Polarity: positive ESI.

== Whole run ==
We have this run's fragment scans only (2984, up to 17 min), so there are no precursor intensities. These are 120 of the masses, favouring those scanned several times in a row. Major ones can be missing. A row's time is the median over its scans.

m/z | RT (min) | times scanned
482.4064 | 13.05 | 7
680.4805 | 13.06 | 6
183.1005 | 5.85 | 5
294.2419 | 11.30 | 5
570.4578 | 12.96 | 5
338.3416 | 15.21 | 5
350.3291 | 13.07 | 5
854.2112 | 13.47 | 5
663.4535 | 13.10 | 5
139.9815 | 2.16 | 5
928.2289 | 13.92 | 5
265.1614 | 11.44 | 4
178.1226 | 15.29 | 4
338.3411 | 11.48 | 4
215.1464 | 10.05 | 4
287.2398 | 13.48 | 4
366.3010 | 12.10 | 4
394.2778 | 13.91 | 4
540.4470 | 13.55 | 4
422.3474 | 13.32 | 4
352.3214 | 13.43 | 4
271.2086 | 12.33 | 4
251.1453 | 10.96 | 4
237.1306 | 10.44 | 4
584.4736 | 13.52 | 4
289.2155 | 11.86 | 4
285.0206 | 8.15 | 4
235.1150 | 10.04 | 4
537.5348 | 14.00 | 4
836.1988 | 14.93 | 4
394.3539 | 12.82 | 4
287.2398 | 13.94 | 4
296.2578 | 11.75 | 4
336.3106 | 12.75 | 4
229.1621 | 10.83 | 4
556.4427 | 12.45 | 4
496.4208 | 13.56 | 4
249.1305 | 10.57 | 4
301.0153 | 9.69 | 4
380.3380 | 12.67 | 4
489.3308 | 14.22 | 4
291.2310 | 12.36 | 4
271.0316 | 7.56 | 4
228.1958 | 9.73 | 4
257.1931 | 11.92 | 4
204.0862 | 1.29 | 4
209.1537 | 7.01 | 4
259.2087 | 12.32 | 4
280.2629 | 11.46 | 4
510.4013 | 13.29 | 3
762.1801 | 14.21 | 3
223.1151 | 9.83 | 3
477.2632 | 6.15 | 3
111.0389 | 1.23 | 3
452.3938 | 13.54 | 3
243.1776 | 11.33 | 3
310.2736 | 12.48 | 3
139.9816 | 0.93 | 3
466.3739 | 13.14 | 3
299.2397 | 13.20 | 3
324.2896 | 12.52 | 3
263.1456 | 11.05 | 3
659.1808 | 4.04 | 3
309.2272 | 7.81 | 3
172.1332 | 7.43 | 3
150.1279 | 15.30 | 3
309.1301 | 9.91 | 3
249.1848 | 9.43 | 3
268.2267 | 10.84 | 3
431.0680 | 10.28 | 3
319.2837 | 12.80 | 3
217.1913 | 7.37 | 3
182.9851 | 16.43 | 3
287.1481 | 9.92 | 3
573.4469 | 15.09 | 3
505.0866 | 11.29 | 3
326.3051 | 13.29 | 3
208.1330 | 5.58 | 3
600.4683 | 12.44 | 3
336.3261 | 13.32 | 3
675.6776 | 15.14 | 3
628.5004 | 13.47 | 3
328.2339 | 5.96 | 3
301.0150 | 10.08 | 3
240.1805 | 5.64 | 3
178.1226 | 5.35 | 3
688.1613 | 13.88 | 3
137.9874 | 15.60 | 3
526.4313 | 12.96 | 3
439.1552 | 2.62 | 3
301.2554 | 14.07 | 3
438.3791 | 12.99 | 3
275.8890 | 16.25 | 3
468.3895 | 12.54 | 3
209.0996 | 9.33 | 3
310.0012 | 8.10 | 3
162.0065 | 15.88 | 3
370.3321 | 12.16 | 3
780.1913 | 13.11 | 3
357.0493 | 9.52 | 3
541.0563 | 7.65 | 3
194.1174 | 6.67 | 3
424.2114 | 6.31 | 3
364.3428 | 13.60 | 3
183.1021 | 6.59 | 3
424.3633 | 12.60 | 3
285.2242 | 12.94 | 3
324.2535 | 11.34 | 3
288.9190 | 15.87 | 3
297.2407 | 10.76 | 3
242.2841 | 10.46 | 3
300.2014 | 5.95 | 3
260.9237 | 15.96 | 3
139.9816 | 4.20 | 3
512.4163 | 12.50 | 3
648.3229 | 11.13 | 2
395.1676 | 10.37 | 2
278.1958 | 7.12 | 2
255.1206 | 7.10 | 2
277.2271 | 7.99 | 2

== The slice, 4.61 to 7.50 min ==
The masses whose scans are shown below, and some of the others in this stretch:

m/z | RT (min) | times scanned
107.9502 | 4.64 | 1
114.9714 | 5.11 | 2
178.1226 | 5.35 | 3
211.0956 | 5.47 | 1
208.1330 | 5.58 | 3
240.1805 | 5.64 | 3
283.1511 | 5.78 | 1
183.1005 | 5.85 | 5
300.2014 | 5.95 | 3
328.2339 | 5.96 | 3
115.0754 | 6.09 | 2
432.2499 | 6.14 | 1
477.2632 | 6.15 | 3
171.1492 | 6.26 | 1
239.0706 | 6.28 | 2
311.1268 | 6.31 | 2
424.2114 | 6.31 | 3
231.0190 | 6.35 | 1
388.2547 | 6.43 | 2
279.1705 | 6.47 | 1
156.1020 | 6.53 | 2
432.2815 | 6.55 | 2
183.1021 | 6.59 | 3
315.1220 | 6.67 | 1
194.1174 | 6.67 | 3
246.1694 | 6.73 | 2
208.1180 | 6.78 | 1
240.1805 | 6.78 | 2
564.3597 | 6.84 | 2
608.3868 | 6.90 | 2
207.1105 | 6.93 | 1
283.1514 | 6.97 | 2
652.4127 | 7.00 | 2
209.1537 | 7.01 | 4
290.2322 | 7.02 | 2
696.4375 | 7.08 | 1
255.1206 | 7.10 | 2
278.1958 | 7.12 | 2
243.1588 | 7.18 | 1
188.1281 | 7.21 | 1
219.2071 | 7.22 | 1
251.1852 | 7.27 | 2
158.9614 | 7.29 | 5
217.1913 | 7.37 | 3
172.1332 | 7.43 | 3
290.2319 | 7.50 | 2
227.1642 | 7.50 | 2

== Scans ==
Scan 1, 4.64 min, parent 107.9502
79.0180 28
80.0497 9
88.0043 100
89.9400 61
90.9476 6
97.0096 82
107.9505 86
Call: Losses from the precursor: H2O to 89.9400. No formula scored well. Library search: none.

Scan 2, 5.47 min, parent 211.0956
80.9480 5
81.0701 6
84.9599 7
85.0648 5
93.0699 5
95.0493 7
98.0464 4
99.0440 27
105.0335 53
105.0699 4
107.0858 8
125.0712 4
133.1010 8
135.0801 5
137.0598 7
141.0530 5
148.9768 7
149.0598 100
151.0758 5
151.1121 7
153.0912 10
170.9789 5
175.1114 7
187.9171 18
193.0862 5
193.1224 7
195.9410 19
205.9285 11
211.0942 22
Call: Tentatively 2-(2-Hydroxyethoxy)ethyl benzoate, O=C(OCCOCCO)c1ccccc1 or a related isomer (C11H14O4, [M+H]+). Confidence 0.51. Class: Benzene and substituted derivatives.
Assigned peaks:
81.0701 C6H9+
85.0648 C5H9O+
93.0699 C7H9+
95.0493 C6H7O+
99.0440 C5H7O2+
105.0335 C7H5O+
105.0699 C8H9+
107.0858 C8H11+
133.1010 C10H13+ (CH2O4 lost)
135.0801 C9H11O+ (C2H4O3 lost)
137.0598 C8H9O2+ (C3H6O2 lost)
149.0598 C9H9O2+ (C2H6O2 lost)
151.0758 C9H11O2+ (C2H4O2 lost)
153.0912 C9H13O2+ (C2H2O2 lost)
193.0862 C11H13O3+ (H2O lost)
211.0942 C11H15O4+ precursor
Chance of each structure for C11H14O4 [M+H]+:
2-(2-Hydroxyethoxy)ethyl benzoate, O=C(OCCOCCO)c1ccccc1, p=45%
something else, p=55%

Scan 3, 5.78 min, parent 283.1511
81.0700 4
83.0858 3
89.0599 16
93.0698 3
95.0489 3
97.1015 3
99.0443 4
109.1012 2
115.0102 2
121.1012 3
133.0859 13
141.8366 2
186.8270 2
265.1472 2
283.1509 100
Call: Ion formula probably C13H24NaO5+. The call may need more than this one scan. Confidence 0.69.
Assigned peaks:
81.0700 C6H9+
83.0858 C6H11+
89.0599 C4H9O2+
93.0698 C7H9+
95.0489 C6H7O+
97.1015 C7H13+
99.0443 C5H7O2+
109.1012 C8H13+
121.1012 C9H13+
133.0859 C6H13O3+
283.1509 C13H24NaO5+ precursor

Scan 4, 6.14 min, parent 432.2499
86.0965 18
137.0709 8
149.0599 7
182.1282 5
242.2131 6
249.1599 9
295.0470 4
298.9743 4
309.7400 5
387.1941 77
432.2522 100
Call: Losses from the precursor: C2H7N to 387.1941. By mass alone: 86.0965 C5H12N+. Often a marker: 86.0965 (leucine or isoleucine immonium); isomers are possible. No formula scored well. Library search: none.

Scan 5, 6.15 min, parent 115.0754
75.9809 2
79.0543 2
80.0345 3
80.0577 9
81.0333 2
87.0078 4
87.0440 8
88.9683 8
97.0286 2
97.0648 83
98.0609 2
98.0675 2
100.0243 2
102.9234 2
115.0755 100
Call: Likely formula C6H10O2 ([M+H]+, ion C6H11O2+). This scan alone may not settle the call. Confidence 0.91.
Assigned peaks:
87.0440 C4H7O2+ (C2H4 lost)
97.0648 C6H9O+ (H2O lost)
115.0755 C6H11O2+ precursor
Chance of each structure for C6H10O2 [M+H]+:
3-hexenoic acid, CCC=CCC(=O)O, p=6%
Adipaldehyde, O=CCCCCC=O, p=5%
4-methyl-2-oxopentanal, CC(C)CC(=O)C=O, p=5%
2,3-hexanedione, CCCC(=O)C(C)=O, p=4%
Hexane-2,5-dione, CC(=O)CCC(C)=O, p=4%
something else, p=76%

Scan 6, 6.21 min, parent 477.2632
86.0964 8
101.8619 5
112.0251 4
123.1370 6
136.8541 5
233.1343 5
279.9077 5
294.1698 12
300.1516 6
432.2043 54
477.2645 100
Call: Losses from the precursor: C2H7N to 432.2043. By mass alone: 86.0964 C5H12N+. Often a marker: 86.0964 (leucine or isoleucine immonium); isomers are possible. No formula scored well. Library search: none.

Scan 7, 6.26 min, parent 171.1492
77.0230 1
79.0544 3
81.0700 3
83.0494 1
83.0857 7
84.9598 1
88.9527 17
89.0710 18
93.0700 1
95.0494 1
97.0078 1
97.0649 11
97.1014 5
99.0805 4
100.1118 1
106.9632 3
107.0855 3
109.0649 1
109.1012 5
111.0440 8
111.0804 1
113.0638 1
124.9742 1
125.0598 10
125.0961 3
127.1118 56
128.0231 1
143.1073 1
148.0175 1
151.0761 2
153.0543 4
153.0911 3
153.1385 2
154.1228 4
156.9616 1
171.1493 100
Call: Likely formula C9H18N2O ([M+H]+, ion C9H19N2O+). Confidence 0.85.
Assigned peaks:
79.0544 C6H7+
81.0700 C6H9+ (C3H10N2O lost)
83.0857 C6H11+ (C3H8N2O lost)
89.0710 C3H9N2O+ (C6H10 lost)
97.0649 C6H9O+ (C3H10N2 lost)
97.1014 C7H13+ (C2H6N2O lost)
99.0805 C6H11O+ (C3H8N2 lost)
107.0855 C8H11+
109.1012 C8H13+ (CH6N2O lost)
125.0961 C8H13O+ (CH6N2 lost)
127.1118 C8H15O+ (CH4N2 lost)
154.1228 C9H16NO+ (NH3 lost)
171.1493 C9H19N2O+ precursor

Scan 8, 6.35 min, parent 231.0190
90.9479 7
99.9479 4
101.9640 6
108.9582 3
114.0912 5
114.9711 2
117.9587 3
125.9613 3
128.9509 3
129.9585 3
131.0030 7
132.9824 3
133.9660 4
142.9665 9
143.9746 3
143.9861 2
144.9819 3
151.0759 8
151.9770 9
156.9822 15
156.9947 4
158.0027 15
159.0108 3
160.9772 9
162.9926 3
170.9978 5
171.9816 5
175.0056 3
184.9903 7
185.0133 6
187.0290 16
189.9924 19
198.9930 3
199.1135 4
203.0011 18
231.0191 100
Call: Probably not a sample metabolite as such: iron adduct ion, FeC7H13NO4+. Confidence 0.91.

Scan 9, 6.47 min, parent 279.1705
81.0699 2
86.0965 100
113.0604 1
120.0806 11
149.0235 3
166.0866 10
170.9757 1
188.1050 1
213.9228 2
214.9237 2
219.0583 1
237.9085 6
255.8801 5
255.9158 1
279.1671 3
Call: Tentatively H-Leu-Phe-OH, CC(C)CC(N)C(=O)NC(Cc1ccccc1)C(=O)O or a related isomer (C15H22N2O3, [M+H]+). Confidence 0.51. Class: Carboxylic acids and derivatives.
Assigned peaks:
86.0965 C5H12N+
120.0806 C8H10N+
166.0866 C9H12NO2+
279.1671 C15H23N2O3+ precursor

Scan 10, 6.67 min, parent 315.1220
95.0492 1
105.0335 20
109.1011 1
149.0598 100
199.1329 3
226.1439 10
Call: [M+H]+ of C18H18O5; probably Diethylene glycol dibenzoate, O=C(OCCOCCOC(=O)c1ccccc1)c1ccccc1 or a near isomer. Confidence 0.88.
Assigned peaks:
105.0335 C7H5O+
149.0598 C9H9O2+
Chance of each structure for C18H18O5 [M+H]+:
Diethylene glycol dibenzoate, O=C(OCCOCCOC(=O)c1ccccc1)c1ccccc1, p=42%
something else, p=58%

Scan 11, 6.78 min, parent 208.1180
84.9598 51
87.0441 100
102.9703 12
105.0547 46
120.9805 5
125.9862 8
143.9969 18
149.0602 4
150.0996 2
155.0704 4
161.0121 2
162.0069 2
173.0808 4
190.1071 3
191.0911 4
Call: Likely formula C8H14O5 ([M+NH4]+, ion C8H18NO5+). Confidence 0.89.
Assigned peaks:
87.0441 C4H7O2+
105.0547 C4H9O3+
155.0704 C8H11O3+ (2 H2O + NH3 lost)
Chance of each structure for C8H14O5 [M+NH4]+:
CC(O)CC(=O)OC(C)CC(=O)O, p=24%
something else, p=76%

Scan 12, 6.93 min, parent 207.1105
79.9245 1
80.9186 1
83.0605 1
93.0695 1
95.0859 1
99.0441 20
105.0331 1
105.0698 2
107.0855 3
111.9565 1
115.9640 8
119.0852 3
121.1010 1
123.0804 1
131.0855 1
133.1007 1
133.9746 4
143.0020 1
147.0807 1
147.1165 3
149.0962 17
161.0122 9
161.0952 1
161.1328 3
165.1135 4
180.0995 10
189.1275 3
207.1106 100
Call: Losses from the precursor: HCN to 180.0995. By mass alone: 133.1007 C10H13+, 119.0852 C9H11+, 107.0855 C8H11+, 95.0859 C7H11+, 93.0695 C7H9+, 83.0605 C4H7N2+. No formula scored well. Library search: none.

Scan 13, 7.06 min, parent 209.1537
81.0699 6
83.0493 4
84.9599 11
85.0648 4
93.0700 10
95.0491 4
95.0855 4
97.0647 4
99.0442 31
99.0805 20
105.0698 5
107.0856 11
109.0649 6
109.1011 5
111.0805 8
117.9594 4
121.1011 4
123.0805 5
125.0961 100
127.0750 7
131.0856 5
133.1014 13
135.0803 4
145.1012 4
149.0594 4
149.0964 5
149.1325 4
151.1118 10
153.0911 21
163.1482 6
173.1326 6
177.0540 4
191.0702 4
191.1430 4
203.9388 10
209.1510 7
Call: Ion formula C13H21O2+; adduct and structure open. This scan alone may not settle the call. Confidence 0.96.
Assigned peaks:
81.0699 C6H9+
83.0493 C5H7O+
85.0648 C5H9O+
93.0700 C7H9+
95.0491 C6H7O+
95.0855 C7H11+
99.0442 C5H7O2+
99.0805 C6H11O+
105.0698 C8H9+
107.0856 C8H11+
109.0649 C7H9O+
109.1011 C8H13+
111.0805 C7H11O+ (C6H10O lost)
121.1011 C9H13+ (C4H8O2 lost)
123.0805 C8H11O+ (C5H10O lost)
125.0961 C8H13O+ (C5H8O lost)
127.0750 C7H11O2+ (C6H10 lost)
131.0856 C10H11+
133.1014 C10H13+ (C3H8O2 lost)
149.0964 C10H13O+ (C3H8O lost)
151.1118 C10H15O+ (C3H6O lost)
153.0911 C9H13O2+ (C4H8 lost)
163.1482 C12H19+ (CH2O2 lost)
173.1326 C13H17+ (2 H2O lost)

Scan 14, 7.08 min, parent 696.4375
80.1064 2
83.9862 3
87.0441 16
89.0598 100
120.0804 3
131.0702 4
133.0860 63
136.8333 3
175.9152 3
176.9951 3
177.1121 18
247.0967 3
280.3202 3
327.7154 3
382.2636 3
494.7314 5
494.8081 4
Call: [M+NH4]+ of C30H62O16, probably HO-PEG15-OH, OCCOCCOCCOCCOCCOCCOCCOCCOCCOCCOCCOCCOCCOCCOCCO. Confidence 0.88. Class: Organooxygen compounds.
Assigned peaks:
87.0441 C4H7O2+
89.0598 C4H9O2+
133.0860 C6H13O3+
177.1121 C8H17O4+
Chance of each structure for C30H62O16 [M+NH4]+:
HO-PEG15-OH, OCCOCCOCCOCCOCCOCCOCCOCCOCCOCCOCCOCCOCCOCCOCCO, p=88%
something else, p=12%

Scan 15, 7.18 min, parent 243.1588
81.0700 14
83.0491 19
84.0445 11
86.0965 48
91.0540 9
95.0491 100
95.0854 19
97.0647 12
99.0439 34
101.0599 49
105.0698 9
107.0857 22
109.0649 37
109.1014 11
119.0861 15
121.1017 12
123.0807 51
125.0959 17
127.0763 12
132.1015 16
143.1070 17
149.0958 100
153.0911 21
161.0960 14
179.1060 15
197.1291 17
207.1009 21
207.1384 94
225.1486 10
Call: Losses from the precursor: 2 H2O to 207.1384. By mass alone: 143.1070 C8H15O2+, 127.0763 C7H11O2+, 123.0807 C8H11O+, 121.1017 C9H13+, 109.1014 C8H13+, 107.0857 C8H11+, 95.0854 C7H11+, 86.0965 C5H12N+, 81.0700 C6H9+. Often a marker: 86.0965 (leucine or isoleucine immonium); isomers are possible. No formula scored well. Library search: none.

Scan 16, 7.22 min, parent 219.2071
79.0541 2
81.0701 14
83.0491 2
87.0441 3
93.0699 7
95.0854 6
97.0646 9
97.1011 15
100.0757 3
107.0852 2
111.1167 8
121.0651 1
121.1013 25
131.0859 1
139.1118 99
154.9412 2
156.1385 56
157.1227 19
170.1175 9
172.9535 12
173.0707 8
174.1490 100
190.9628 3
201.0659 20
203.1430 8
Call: Ion formula probably C11H27N2O2+. Confidence 0.75.
Assigned peaks:
81.0701 C6H9+
93.0699 C7H9+
95.0854 C7H11+
97.0646 C6H9O+
97.1011 C7H13+
111.1167 C8H15+
156.1385 C9H18NO+
174.1490 C9H20NO2+ (C2H7N lost)

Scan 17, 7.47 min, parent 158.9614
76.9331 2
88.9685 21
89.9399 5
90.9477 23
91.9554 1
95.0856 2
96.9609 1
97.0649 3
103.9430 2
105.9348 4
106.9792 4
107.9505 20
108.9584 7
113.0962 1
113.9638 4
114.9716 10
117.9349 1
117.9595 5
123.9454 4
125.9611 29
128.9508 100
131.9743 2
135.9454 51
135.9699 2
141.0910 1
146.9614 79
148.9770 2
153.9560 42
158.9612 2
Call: Likely salt cluster ion. Confidence 0.80.

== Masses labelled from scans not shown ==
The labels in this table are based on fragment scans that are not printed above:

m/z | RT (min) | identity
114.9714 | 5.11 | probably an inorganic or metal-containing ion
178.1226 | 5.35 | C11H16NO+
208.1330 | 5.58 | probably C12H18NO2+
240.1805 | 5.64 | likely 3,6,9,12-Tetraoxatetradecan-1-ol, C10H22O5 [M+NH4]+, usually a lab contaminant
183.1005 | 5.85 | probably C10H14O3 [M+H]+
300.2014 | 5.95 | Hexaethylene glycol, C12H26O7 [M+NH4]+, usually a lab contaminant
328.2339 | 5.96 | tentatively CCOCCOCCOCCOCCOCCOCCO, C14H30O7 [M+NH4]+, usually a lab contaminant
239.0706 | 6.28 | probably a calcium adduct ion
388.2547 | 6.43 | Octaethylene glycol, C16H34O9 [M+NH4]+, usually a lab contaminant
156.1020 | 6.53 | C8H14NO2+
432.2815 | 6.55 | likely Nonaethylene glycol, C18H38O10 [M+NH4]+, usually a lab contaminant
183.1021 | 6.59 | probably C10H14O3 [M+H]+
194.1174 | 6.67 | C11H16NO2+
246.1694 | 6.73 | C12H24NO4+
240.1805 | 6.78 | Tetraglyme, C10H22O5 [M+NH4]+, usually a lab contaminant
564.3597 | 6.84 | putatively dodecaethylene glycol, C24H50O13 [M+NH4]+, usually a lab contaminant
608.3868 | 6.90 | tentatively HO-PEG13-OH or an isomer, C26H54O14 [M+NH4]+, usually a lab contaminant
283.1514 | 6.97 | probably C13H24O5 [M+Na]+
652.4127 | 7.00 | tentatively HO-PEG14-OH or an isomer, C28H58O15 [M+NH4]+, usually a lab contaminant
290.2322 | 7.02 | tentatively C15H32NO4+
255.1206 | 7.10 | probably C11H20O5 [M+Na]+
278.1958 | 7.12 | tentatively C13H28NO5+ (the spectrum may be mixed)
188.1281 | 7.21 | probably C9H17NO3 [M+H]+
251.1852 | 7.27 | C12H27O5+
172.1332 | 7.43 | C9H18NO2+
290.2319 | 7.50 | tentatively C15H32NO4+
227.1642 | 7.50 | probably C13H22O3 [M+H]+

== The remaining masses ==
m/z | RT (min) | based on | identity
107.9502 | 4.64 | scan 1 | unknown
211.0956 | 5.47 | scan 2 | tentatively 2-(2-Hydroxyethoxy)ethyl benzoate or an isomer, C11H14O4 [M+H]+, usually a lab contaminant
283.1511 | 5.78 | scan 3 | tentatively C13H24NaO5+
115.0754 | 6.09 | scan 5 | probably C6H10O2 [M+H]+
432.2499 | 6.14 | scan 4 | unknown
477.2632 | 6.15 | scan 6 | unknown
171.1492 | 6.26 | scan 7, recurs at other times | probably C9H18N2O [M+H]+ (perhaps background, or a peak's tail)
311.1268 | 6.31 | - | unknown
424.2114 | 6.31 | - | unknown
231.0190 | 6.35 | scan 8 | probably an iron adduct ion
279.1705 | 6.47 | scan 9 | tentatively H-Leu-Phe-OH or an isomer, C15H22N2O3 [M+H]+
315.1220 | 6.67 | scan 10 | likely Diethylene glycol dibenzoate or an isomer, C18H18O5 [M+H]+, usually a lab contaminant
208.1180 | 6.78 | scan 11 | probably C8H14O5 [M+NH4]+
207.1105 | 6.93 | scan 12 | unknown
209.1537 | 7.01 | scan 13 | probably C13H21O2+
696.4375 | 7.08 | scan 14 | likely HO-PEG15-OH, C30H62O16 [M+NH4]+, usually a lab contaminant
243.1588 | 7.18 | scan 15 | unknown
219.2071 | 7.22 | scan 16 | tentatively C11H27N2O2+
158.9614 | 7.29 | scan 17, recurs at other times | probably a salt cluster ion (perhaps background, or a peak's tail)
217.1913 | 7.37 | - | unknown